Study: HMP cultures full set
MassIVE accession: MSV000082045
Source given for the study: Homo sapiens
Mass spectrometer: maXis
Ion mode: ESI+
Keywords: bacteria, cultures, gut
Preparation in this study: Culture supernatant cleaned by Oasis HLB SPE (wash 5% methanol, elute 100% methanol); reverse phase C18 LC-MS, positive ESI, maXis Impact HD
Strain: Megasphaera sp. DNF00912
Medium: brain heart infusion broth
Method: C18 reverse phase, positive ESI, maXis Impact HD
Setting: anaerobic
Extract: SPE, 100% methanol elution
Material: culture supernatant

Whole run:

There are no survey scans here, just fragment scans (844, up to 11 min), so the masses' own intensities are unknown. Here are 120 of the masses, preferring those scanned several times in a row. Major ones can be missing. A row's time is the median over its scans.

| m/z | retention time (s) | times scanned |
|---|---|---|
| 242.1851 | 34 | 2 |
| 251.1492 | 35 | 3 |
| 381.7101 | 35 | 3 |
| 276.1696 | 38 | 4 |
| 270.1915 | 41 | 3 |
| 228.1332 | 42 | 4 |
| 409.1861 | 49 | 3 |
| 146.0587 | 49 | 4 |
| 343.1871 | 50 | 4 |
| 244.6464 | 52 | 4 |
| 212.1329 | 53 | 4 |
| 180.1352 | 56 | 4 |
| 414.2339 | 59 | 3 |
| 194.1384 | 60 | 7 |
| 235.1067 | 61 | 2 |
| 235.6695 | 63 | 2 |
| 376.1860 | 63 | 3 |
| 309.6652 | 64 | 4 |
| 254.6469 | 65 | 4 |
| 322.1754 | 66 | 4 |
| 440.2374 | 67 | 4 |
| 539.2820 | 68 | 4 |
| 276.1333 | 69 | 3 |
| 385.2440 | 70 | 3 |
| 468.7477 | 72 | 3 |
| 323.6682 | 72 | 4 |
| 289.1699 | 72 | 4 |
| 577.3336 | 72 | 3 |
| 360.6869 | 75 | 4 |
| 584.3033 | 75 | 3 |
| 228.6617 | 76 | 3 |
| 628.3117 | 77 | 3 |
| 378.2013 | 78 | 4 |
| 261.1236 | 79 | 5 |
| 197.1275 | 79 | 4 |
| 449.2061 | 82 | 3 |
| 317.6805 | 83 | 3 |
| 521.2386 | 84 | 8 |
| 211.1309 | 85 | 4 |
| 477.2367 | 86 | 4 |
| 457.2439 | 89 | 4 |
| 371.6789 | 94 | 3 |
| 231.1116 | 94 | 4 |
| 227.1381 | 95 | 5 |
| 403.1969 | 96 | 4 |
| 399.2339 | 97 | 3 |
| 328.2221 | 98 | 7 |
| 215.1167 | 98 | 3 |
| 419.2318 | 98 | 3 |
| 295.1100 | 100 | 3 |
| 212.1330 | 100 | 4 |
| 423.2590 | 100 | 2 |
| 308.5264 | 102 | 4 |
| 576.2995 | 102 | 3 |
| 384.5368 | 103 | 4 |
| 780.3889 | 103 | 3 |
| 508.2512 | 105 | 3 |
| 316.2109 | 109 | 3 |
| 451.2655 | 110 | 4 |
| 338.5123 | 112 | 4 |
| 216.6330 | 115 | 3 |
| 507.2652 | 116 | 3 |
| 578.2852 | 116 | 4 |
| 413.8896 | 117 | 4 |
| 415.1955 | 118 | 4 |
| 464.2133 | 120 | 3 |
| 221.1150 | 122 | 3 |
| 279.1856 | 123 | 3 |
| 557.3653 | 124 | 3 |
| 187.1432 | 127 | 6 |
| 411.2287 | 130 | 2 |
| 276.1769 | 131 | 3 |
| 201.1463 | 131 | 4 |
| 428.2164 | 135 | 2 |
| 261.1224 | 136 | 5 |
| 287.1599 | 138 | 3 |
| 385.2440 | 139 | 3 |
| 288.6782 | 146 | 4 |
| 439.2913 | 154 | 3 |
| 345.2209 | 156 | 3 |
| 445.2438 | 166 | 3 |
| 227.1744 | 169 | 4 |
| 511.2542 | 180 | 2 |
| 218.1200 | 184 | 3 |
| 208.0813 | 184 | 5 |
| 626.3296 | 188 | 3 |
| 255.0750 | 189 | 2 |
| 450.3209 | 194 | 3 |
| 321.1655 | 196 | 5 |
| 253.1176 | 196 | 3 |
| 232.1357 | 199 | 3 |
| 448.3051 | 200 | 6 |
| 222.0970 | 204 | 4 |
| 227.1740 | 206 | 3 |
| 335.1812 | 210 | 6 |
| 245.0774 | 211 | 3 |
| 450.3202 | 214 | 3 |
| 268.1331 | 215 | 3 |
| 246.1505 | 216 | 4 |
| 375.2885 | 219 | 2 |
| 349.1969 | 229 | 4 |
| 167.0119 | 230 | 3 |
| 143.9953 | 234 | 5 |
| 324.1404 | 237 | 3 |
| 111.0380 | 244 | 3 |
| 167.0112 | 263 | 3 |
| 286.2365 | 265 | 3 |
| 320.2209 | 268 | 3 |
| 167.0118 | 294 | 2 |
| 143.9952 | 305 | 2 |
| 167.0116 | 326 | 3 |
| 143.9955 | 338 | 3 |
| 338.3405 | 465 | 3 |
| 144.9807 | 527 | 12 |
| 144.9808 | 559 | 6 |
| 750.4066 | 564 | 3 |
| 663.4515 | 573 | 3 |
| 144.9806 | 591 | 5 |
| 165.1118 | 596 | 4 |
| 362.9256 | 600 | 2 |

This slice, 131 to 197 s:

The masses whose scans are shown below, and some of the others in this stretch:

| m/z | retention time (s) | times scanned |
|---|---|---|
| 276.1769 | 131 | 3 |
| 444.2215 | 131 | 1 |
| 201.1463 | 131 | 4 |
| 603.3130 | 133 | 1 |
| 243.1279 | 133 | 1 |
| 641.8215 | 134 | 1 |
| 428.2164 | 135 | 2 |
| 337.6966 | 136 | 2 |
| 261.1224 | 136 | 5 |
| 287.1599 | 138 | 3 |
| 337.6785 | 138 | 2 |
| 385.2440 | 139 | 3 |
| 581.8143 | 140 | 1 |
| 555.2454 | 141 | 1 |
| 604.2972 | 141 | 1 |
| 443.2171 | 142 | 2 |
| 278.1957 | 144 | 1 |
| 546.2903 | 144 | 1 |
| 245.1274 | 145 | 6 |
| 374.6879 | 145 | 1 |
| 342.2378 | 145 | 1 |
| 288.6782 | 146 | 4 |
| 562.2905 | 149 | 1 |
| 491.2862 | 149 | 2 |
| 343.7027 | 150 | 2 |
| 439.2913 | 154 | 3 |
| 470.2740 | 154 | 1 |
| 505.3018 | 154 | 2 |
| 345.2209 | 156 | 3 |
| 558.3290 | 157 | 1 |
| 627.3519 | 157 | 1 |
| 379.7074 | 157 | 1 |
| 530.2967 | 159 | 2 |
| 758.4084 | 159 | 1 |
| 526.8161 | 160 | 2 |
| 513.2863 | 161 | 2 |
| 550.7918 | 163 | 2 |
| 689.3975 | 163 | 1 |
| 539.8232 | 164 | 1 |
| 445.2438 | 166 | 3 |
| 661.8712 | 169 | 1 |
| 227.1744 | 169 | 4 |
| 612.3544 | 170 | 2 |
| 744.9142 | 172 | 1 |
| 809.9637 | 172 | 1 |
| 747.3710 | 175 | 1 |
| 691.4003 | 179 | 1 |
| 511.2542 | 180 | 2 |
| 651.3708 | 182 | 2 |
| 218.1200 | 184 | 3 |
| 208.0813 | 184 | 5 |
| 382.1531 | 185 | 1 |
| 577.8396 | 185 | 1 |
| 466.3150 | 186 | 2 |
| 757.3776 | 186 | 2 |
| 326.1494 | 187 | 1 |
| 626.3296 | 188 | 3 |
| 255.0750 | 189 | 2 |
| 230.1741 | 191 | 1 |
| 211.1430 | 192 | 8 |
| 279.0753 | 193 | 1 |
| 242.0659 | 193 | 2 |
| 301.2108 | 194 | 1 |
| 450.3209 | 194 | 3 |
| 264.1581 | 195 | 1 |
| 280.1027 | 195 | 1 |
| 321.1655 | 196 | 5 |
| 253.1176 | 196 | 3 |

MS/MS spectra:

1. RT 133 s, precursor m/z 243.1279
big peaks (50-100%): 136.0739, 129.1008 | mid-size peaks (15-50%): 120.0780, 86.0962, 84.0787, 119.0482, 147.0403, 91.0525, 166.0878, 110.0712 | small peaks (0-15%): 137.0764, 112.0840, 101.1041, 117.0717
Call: Fragments with one fitting formula: 86.0962 C5H12N+. Often a marker: 86.0962 (leucine or isoleucine immonium); isomers are possible.

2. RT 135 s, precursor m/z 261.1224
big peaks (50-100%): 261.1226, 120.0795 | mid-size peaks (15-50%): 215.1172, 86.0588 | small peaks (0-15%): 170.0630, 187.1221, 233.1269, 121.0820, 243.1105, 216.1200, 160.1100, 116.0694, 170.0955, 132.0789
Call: Ion formula C14H17N2O3+; adduct and structure open. Class: Carboxylic acids and derivatives.
Fragment ions: 261.1226 precursor; 243.1105 C14H15N2O2+ (loss of H2O); 233.1269 C13H17N2O2+ (loss of CO); 215.1172 C13H15N2O+ (loss of CH2O2); 187.1221 C12H15N2+ (loss of C2H2O3); 170.0955 C12H12N+ (loss of C2H5NO3); 116.0694 C5H10NO2+ (loss of C9H7NO); 86.0588 C4H8NO+ (loss of C10H9NO2)

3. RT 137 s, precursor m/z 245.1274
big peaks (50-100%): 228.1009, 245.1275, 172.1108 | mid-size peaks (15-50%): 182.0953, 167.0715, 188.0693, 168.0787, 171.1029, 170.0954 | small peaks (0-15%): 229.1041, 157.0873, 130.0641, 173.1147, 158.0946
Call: Ion formula C14H17N2O2+; adduct and structure open.
Fragment ions: 245.1275 precursor; 228.1009 C14H14NO2+ (loss of NH3); 188.0693 C11H10NO2+ (loss of C3H7N); 182.0953 C13H12N+ (loss of CH5NO2); 172.1108 C12H14N+ (loss of C2H3NO2); 171.1029 C12H13N+•; 170.0954 C12H12N+ (loss of C2H5NO2); 167.0715 C12H9N+•; 157.0873 C11H11N+•; 130.0641 C9H8N+ (loss of C5H9NO2)

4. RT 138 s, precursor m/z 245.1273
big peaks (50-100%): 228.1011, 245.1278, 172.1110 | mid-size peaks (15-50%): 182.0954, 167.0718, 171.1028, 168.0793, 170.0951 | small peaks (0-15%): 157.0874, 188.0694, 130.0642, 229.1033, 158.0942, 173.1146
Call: Ion formula C14H17N2O2+; adduct and structure open. Class: Harmala alkaloids.
Fragment ions: 245.1278 precursor; 228.1011 C14H14NO2+ (loss of NH3); 188.0694 C11H10NO2+ (loss of C3H7N); 182.0954 C13H12N+ (loss of CH5NO2); 172.1110 C12H14N+ (loss of C2H3NO2); 171.1028 C12H13N+•; 170.0951 C12H12N+ (loss of C2H5NO2); 168.0793 C12H10N+ (loss of C2H7NO2); 167.0718 C12H9N+•; 157.0874 C11H11N+•; 130.0642 C9H8N+ (loss of C5H9NO2)

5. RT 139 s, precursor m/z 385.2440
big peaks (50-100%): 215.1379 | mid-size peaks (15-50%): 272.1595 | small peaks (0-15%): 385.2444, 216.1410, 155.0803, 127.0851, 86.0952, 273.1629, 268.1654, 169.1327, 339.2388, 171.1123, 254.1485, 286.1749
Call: Ion C18H33N4O5+, likely [M+H]+ of C18H32N4O5; structure open. Class: Polypeptides.
Chance of each structure for C18H32N4O5 [M+H]+: CCC(C)C(N)C(=O)NCC(=O)N1CCCC1C(=O)NC(C(=O)O)C(C)C (in silico), p=0.11; CC(C)CC(N)C(=O)NCC(=O)N1CCCC1C(=O)NC(C(=O)O)C(C)C (in silico), p=0.11; other, p=0.78
Fragment ions: 385.2444 precursor; 272.1595 C12H22N3O4+ (loss of C6H11NO); 268.1654 C13H22N3O3+ (loss of C5H11NO2); 215.1379 C10H19N2O3+ (loss of C8H14N2O2); 155.0803 C7H11N2O2+; 127.0851 C6H11N2O+; 86.0952 C5H12N+

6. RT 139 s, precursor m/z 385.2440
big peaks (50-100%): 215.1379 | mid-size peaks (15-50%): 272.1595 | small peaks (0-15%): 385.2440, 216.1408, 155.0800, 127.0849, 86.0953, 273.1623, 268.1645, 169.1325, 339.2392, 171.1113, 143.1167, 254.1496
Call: Ion C18H33N4O5+, likely [M+H]+ of C18H32N4O5; structure open. Class: Polypeptides.
Chance of each structure for C18H32N4O5 [M+H]+: CCC(C)C(N)C(=O)NCC(=O)N1CCCC1C(=O)NC(C(=O)O)C(C)C (in silico), p=0.11; CC(C)CC(N)C(=O)NCC(=O)N1CCCC1C(=O)NC(C(=O)O)C(C)C (in silico), p=0.11; other, p=0.78
Fragment ions: 385.2440 precursor; 272.1595 C12H22N3O4+ (loss of C6H11NO); 215.1379 C10H19N2O3+ (loss of C8H14N2O2); 155.0800 C7H11N2O2+; 86.0953 C5H12N+

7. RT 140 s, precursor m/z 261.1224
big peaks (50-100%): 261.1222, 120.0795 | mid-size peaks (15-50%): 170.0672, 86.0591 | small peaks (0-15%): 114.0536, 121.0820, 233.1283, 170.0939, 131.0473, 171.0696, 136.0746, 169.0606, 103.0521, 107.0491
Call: Level 3: C14H16N2O3 | [M+H]+ | cyclo(Phe-4-Hyp) or isomer | O=C1NC(Cc2ccccc2)C(=O)N2CC(O)CC12.
Fragment ions: 261.1222 precursor; 233.1283 C13H17N2O2+ (loss of CO); 170.0672 C7H10N2O3+•; 114.0536 C5H8NO2+ (loss of C9H9NO)

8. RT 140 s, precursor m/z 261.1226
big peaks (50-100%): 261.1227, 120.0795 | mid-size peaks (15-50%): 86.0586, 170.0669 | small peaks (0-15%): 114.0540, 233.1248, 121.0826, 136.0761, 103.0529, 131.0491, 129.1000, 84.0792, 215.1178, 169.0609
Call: C14H16N2O3, [M+H]+: cyclo(Phe-4-Hyp) or an isomer (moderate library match). O=C1NC(Cc2ccccc2)C(=O)N2CC(O)CC12 The isomer cyclo(-L-Phe-D-6-Hyp) (O=C1C(Cc2ccccc2)NC(=O)C2(O)CCCN12) fits about as well. (Carboxylic acids and derivatives).
Fragment ions: 261.1227 precursor; 215.1178 C13H15N2O+ (loss of CH2O2); 170.0669 C7H10N2O3+•; 131.0491 C9H7O+ (loss of C5H10N2O2); 114.0540 C5H8NO2+ (loss of C9H9NO); 103.0529 C8H7+ (loss of C6H10N2O3)

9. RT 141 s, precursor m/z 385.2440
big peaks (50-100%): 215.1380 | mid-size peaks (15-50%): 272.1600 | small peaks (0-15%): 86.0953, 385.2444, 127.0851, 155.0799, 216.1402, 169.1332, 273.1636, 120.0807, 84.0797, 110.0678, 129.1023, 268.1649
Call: Ion C18H33N4O5+, likely [M+H]+ of C18H32N4O5; structure open.
Chance of each structure for C18H32N4O5 [M+H]+: CCC(C)C(N)C(=O)NCC(=O)N1CCCC1C(=O)NC(C(=O)O)C(C)C (in silico), p=0.11; CC(C)CC(N)C(=O)NCC(=O)N1CCCC1C(=O)NC(C(=O)O)C(C)C (in silico), p=0.11; other, p=0.78
Fragment ions: 385.2444 precursor; 272.1600 C12H22N3O4+ (loss of C6H11NO); 215.1380 C10H19N2O3+ (loss of C8H14N2O2); 169.1332 C9H17N2O+; 155.0799 C7H11N2O2+; 127.0851 C6H11N2O+; 86.0953 C5H12N+; 84.0797 C5H10N+

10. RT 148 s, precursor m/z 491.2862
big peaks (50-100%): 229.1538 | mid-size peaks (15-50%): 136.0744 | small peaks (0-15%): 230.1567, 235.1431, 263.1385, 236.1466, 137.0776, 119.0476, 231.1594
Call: Ion formula C25H39N4O6+; adduct and structure open. Class: Carboxylic acids and derivatives.
Fragment ions: 263.1385 C14H19N2O3+; 235.1431 C13H19N2O2+; 229.1538 C11H21N2O3+; 136.0744 C8H10NO+

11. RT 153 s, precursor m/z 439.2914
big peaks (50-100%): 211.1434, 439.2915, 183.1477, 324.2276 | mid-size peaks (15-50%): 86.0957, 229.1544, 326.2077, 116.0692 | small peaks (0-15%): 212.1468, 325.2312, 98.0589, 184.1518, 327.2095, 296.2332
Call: Ion C22H39N4O5+, likely [M+H]+ of C22H38N4O5; structure open.
Chance of each structure for C22H38N4O5 [M+H]+: CC(C)CC(N)C(=O)N1CCCC1C(=O)NC(CC(C)C)C(=O)N1CCCC1C(=O)O (in silico), p=0.07; CCC(C)C(N)C(=O)N1CCCC1C(=O)NC(CC(C)C)C(=O)N1CCCC1C(=O)O (in silico), p=0.04; CCC(C)C(NC(=O)C1CCCN1C(=O)C(N)CC(C)C)C(=O)N1CCCC1C(=O)O (in silico), p=0.03; other, p=0.86
Fragment ions: 439.2915 precursor; 326.2077 C16H28N3O4+ (loss of C6H11NO); 324.2276 C17H30N3O3+ (loss of C5H9NO2); 296.2332 C16H30N3O2+ (loss of C6H9NO3); 229.1544 C11H21N2O3+; 211.1434 C11H19N2O2+; 183.1477 C10H19N2O+; 98.0589 C5H8NO+; 86.0957 C5H12N+

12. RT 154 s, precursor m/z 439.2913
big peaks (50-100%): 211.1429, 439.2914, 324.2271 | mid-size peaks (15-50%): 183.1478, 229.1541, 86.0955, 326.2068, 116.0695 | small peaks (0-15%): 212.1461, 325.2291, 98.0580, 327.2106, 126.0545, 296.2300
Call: Ion C22H39N4O5+, likely [M+H]+ of C22H38N4O5; structure open. Class: Polypeptides.
Chance of each structure for C22H38N4O5 [M+H]+: CC(C)CC(N)C(=O)N1CCCC1C(=O)NC(CC(C)C)C(=O)N1CCCC1C(=O)O (in silico), p=0.07; CCC(C)C(N)C(=O)N1CCCC1C(=O)NC(CC(C)C)C(=O)N1CCCC1C(=O)O (in silico), p=0.04; CCC(C)C(NC(=O)C1CCCN1C(=O)C(N)CC(C)C)C(=O)N1CCCC1C(=O)O (in silico), p=0.03; other, p=0.86
Fragment ions: 439.2914 precursor; 326.2068 C16H28N3O4+ (loss of C6H11NO); 324.2271 C17H30N3O3+ (loss of C5H9NO2); 229.1541 C11H21N2O3+; 211.1429 C11H19N2O2+; 183.1478 C10H19N2O+; 126.0545 C6H8NO2+; 116.0695 C5H10NO2+; 86.0955 C5H12N+

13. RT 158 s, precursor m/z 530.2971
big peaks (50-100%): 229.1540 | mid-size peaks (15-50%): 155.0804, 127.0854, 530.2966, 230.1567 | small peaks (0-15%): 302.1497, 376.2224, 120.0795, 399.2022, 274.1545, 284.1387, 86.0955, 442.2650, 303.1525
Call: Ion C27H40N5O6+, likely [M+H]+ of C27H39N5O6; structure open. Class: Polypeptides.
Chance of each structure for C27H39N5O6 [M+H]+: CCC(C)C(NC(=O)C1CCCN1C(=O)C(Cc1ccccc1)NC(=O)C1CCCN1C(=O)CN)C(=O)O, p=0.49; CC(C)CC(NC(=O)C1CCCN1C(=O)C(Cc1ccccc1)NC(=O)C1CCCN1C(=O)CN)C(=O)O, p=0.21; other, p=0.30
Fragment ions: 530.2966 precursor; 376.2224 C20H30N3O4+ (loss of C7H10N2O2); 302.1497 C16H20N3O3+; 229.1540 C11H21N2O3+; 155.0804 C7H11N2O2+; 127.0854 C6H11N2O+

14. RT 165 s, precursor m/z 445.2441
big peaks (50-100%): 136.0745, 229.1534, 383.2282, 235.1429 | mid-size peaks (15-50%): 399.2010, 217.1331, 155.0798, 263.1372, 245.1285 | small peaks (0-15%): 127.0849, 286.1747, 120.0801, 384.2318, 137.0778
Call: Precursor loses C2H6O to 399.2010.

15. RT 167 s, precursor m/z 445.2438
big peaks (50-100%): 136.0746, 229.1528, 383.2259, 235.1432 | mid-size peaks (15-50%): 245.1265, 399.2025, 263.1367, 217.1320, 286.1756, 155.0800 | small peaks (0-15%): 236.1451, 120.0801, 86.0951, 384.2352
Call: Precursor loses C2H6O to 399.2025. Fragments with one fitting formula: 86.0951 C5H12N+. Formula candidates: C23H33N4O5+ 0.09.

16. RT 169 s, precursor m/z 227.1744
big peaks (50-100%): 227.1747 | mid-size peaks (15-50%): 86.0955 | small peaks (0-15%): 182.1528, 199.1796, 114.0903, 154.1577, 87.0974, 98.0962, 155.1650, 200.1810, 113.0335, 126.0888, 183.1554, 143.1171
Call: [M+H]+ of C12H22N2O2; a weak lead is Cyclo(L-leucyl-leucyl), CC(C)CC1NC(=O)C(CC(C)C)NC1=O or something close to it. Class: Carboxylic acids and derivatives.
Fragment ions: 227.1747 precursor; 199.1796 C11H23N2O+ (loss of CO); 182.1528 C11H20NO+ (loss of CH3NO); 154.1577 C10H20N+ (loss of C2H3NO2); 114.0903 C6H12NO+ (loss of C6H11NO); 98.0962 C6H12N+ (loss of C6H11NO2); 86.0955 C5H12N+ (loss of C7H11NO2)

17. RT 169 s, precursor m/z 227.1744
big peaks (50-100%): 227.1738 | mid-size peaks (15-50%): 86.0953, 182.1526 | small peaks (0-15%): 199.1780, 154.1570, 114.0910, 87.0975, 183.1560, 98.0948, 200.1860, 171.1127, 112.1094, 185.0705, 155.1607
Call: Ion C12H23N2O2+, likely [M+H]+ of C12H22N2O2; structure open. Class: Carboxylic acids and derivatives. This scan alone may not settle the call.
Chance of each structure for C12H22N2O2 [M+H]+: Cyclo(L-leucyl-leucyl), CC(C)CC1NC(=O)C(CC(C)C)NC1=O, p=0.40; Cyclo-(Leu-Ile), CCC(C)C1N=C(O)C(CC(C)C)N=C1O, p=0.09; cyclo(L-isoleucyl-isoleucyl), CCC(C)C1NC(=O)C(C(C)CC)NC1=O, p=0.05; other, p=0.46
Fragment ions: 227.1738 precursor; 182.1526 C11H20NO+ (loss of CH3NO); 114.0910 C6H12NO+ (loss of C6H11NO); 86.0953 C5H12N+ (loss of C7H11NO2)

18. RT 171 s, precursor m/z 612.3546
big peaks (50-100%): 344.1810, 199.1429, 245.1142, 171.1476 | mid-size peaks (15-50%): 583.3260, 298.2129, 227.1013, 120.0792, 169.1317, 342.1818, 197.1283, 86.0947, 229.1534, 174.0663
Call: No annotation.

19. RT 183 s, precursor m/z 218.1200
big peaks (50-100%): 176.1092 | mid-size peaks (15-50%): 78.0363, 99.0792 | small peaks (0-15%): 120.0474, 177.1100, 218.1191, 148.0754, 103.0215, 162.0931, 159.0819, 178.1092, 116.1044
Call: Precursor loses C2H2O to 176.1092. Formula candidates: C10H20NO2S+ 0.86. If right, neutral C10H19NO2S, [M+H]+. Assuming C10H20NO2S+: assigned ions: 176.1092 C8H18NOS+, 162.0931 C7H16NOS+, 120.0474 C4H10NOS+, 103.0215 C4H7OS+, 99.0792 C6H11O+, 78.0363 C2H8NS+.

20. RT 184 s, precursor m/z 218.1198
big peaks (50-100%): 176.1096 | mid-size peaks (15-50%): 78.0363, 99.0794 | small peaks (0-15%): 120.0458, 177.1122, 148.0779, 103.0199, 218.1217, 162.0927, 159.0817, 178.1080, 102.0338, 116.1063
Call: Precursor loses C2H2O to 176.1096. Formula candidates: C10H20NO2S+ 0.66. If right, neutral C10H19NO2S, [M+H]+. Assuming C10H20NO2S+: fragments: 176.1096 C8H18NOS+, 148.0779 C6H14NOS+, 103.0199 C4H7OS+, 99.0794 C6H11O+, 78.0363 C2H8NS+.

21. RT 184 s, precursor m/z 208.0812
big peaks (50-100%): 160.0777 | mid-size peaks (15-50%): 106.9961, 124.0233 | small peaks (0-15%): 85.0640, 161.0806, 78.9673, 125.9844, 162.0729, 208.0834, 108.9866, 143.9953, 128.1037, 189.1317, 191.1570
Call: Tentative composition C8H18NOS2+. The call may need more than this one scan.
Fragment ions: 208.0834 precursor; 160.0777 C7H14NOS+ (loss of CH4S); 124.0233 C3H10NS2+ (loss of C5H8O); 85.0640 C5H9O+ (loss of C3H9NS2); 78.9673 CH3S2+ (loss of C7H15NO)

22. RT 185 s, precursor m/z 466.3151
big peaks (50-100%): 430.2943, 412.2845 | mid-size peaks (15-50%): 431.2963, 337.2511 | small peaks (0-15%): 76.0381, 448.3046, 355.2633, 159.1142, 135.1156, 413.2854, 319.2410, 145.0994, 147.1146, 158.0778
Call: [M+H]+ of C26H43NO6; a weak lead is glycohyocholic acid, CC(CCC(=O)NCC(=O)O)C1CCC2C3C(O)C(O)C4CC(O)CCC4(C)C3CCC12C or something close to it. Class: Steroids and steroid derivatives.
Fragment ions: 448.3046 C26H42NO5+ (loss of H2O); 430.2943 C26H40NO4+ (loss of 2 H2O); 412.2845 C26H38NO3+ (loss of 3 H2O); 355.2633 C24H35O2+; 337.2511 C24H33O+; 319.2410 C24H31+; 135.1156 C10H15+; 76.0381 C2H6NO2+

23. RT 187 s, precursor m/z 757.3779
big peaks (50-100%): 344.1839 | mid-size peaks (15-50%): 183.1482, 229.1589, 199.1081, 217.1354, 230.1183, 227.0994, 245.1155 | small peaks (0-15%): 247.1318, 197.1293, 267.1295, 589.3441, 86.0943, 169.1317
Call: Tentative composition C37H53N6O11+. This scan alone may not settle the call.
Fragment ions: 267.1295 C8H19N4O6+; 247.1318 C15H19O3+; 230.1183 C14H16NO2+; 229.1589 C16H21O+; 199.1081 C9H15N2O3+; 197.1293 C10H17N2O2+; 183.1482 C10H19N2O+

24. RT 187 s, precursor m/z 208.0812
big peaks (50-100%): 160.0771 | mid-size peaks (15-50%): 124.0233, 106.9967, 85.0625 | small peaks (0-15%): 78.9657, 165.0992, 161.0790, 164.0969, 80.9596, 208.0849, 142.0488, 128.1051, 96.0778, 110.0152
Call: Tentative composition C8H18NOS2+. The call may need more than this one scan. Much of the strong signal is not assigned to this ion.

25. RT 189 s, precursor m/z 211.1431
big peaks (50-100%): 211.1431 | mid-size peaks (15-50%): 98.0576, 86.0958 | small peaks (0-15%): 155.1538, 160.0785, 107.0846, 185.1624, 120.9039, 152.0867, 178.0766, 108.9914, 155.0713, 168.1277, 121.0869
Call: Tentative composition C11H19N2O2+. May be an in-source fragment.

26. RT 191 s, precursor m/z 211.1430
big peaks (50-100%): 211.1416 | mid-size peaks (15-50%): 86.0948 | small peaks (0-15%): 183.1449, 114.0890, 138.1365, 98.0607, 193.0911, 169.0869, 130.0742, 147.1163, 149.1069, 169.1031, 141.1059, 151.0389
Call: Tentative composition C11H19N2O2+. May be an in-source fragment.

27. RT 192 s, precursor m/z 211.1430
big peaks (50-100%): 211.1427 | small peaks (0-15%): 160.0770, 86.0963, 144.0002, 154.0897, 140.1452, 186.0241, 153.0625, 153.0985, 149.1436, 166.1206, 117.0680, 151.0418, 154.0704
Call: Ion formula C11H19N2O2+; adduct and structure open. This scan alone may not settle the call.

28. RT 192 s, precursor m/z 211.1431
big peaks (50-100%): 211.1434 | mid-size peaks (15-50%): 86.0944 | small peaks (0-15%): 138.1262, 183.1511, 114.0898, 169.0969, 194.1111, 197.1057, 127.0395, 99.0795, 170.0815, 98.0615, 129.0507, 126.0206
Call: Tentative composition C11H19N2O2+.

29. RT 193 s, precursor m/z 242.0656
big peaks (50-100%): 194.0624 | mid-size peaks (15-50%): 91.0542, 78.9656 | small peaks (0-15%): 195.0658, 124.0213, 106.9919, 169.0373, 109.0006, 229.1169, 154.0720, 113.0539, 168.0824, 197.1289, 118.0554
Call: Precursor loses CH4S to 194.0624.

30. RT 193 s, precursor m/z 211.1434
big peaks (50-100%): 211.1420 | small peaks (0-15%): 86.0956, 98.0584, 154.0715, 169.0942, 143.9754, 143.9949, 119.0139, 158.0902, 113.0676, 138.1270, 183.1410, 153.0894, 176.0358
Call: Ion C11H19N2O2+, likely [M+H]+ of C11H18N2O2; structure open.

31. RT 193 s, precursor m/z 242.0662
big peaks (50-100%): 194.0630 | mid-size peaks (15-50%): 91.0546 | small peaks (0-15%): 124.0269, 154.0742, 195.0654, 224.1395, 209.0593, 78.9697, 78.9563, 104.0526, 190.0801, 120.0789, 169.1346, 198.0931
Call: Precursor loses CH4S to 194.0630.

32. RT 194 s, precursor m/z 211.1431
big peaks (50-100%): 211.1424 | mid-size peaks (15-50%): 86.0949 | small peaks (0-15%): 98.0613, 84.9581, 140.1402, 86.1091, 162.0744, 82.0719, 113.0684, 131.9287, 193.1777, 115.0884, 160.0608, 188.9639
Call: Tentative composition C11H19N2O2+.

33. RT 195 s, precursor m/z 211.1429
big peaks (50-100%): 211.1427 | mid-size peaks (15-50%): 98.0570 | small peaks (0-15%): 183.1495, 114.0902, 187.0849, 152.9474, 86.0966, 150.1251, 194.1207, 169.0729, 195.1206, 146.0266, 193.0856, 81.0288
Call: Ion formula C11H19N2O2+; adduct and structure open. This scan alone may not settle the call.

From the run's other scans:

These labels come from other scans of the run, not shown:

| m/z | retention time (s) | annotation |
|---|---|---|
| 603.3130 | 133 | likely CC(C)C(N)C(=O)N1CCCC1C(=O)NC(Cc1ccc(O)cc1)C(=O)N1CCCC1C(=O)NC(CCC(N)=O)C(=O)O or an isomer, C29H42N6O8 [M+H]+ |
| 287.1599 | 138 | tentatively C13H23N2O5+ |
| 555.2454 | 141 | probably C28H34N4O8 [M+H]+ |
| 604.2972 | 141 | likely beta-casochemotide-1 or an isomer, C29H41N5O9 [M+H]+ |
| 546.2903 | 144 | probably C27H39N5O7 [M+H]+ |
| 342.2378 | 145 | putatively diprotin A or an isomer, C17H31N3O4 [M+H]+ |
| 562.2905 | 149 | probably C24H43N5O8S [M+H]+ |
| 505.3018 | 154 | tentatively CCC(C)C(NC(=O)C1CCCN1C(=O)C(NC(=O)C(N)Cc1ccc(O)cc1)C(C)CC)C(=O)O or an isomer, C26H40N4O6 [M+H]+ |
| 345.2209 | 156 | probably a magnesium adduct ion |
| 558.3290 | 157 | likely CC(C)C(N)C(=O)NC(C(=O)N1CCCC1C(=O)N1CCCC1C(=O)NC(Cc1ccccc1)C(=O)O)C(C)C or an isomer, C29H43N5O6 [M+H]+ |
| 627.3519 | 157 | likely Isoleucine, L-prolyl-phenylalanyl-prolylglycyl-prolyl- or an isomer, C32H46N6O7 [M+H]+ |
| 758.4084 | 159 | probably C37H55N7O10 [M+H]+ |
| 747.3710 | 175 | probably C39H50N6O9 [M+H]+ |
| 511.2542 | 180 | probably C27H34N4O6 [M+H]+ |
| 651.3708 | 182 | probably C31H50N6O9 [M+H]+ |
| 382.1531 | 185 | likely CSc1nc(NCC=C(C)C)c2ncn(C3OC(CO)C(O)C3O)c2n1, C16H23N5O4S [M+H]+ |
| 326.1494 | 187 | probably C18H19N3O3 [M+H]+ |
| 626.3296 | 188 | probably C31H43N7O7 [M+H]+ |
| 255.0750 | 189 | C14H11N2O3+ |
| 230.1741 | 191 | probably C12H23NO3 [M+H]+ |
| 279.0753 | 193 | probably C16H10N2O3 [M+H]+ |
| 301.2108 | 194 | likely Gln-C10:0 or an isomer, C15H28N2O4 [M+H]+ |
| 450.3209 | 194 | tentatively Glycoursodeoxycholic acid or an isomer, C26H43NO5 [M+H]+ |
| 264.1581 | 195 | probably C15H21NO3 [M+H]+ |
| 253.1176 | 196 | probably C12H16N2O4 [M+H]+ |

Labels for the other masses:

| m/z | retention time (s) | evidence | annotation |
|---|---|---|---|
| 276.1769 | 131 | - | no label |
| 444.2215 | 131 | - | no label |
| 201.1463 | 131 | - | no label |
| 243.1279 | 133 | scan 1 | no label |
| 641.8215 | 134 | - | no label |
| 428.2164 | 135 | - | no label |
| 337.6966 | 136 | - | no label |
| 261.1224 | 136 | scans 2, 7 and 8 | tentatively cyclo(Phe-4-Hyp) or an isomer, C14H16N2O3 [M+H]+ |
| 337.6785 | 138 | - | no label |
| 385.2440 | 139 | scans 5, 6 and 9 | probably C18H32N4O5 [M+H]+ |
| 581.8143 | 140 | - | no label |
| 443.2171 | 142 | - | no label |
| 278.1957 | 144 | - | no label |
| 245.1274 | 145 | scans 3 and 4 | C14H17N2O2+ |
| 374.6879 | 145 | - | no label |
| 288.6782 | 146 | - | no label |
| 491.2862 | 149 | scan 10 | C25H39N4O6+ |
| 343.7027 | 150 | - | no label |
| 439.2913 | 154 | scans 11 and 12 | probably C22H38N4O5 [M+H]+ |
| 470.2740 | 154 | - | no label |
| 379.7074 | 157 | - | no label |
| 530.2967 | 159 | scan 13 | probably C27H39N5O6 [M+H]+ |
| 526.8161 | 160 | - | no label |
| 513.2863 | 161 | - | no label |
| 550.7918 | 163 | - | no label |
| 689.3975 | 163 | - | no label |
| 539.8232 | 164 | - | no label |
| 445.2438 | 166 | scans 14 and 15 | no label |
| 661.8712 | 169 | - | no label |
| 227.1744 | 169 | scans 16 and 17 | tentatively Cyclo(L-leucyl-leucyl) or an isomer, C12H22N2O2 [M+H]+ |
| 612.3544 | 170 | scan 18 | no label |
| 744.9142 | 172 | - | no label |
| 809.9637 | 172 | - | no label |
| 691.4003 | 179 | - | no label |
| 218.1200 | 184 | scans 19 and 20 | no label |
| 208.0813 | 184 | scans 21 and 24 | tentatively C8H18NOS2+ |
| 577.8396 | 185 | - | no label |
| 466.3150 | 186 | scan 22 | tentatively glycohyocholic acid or an isomer, C26H43NO6 [M+H]+ |
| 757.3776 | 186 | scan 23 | tentatively C37H53N6O11+ |
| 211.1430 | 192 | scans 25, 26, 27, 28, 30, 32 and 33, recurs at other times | probably C11H18N2O2 [M+H]+ (perhaps background, or a peak's tail) |
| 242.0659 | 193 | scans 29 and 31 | no label |
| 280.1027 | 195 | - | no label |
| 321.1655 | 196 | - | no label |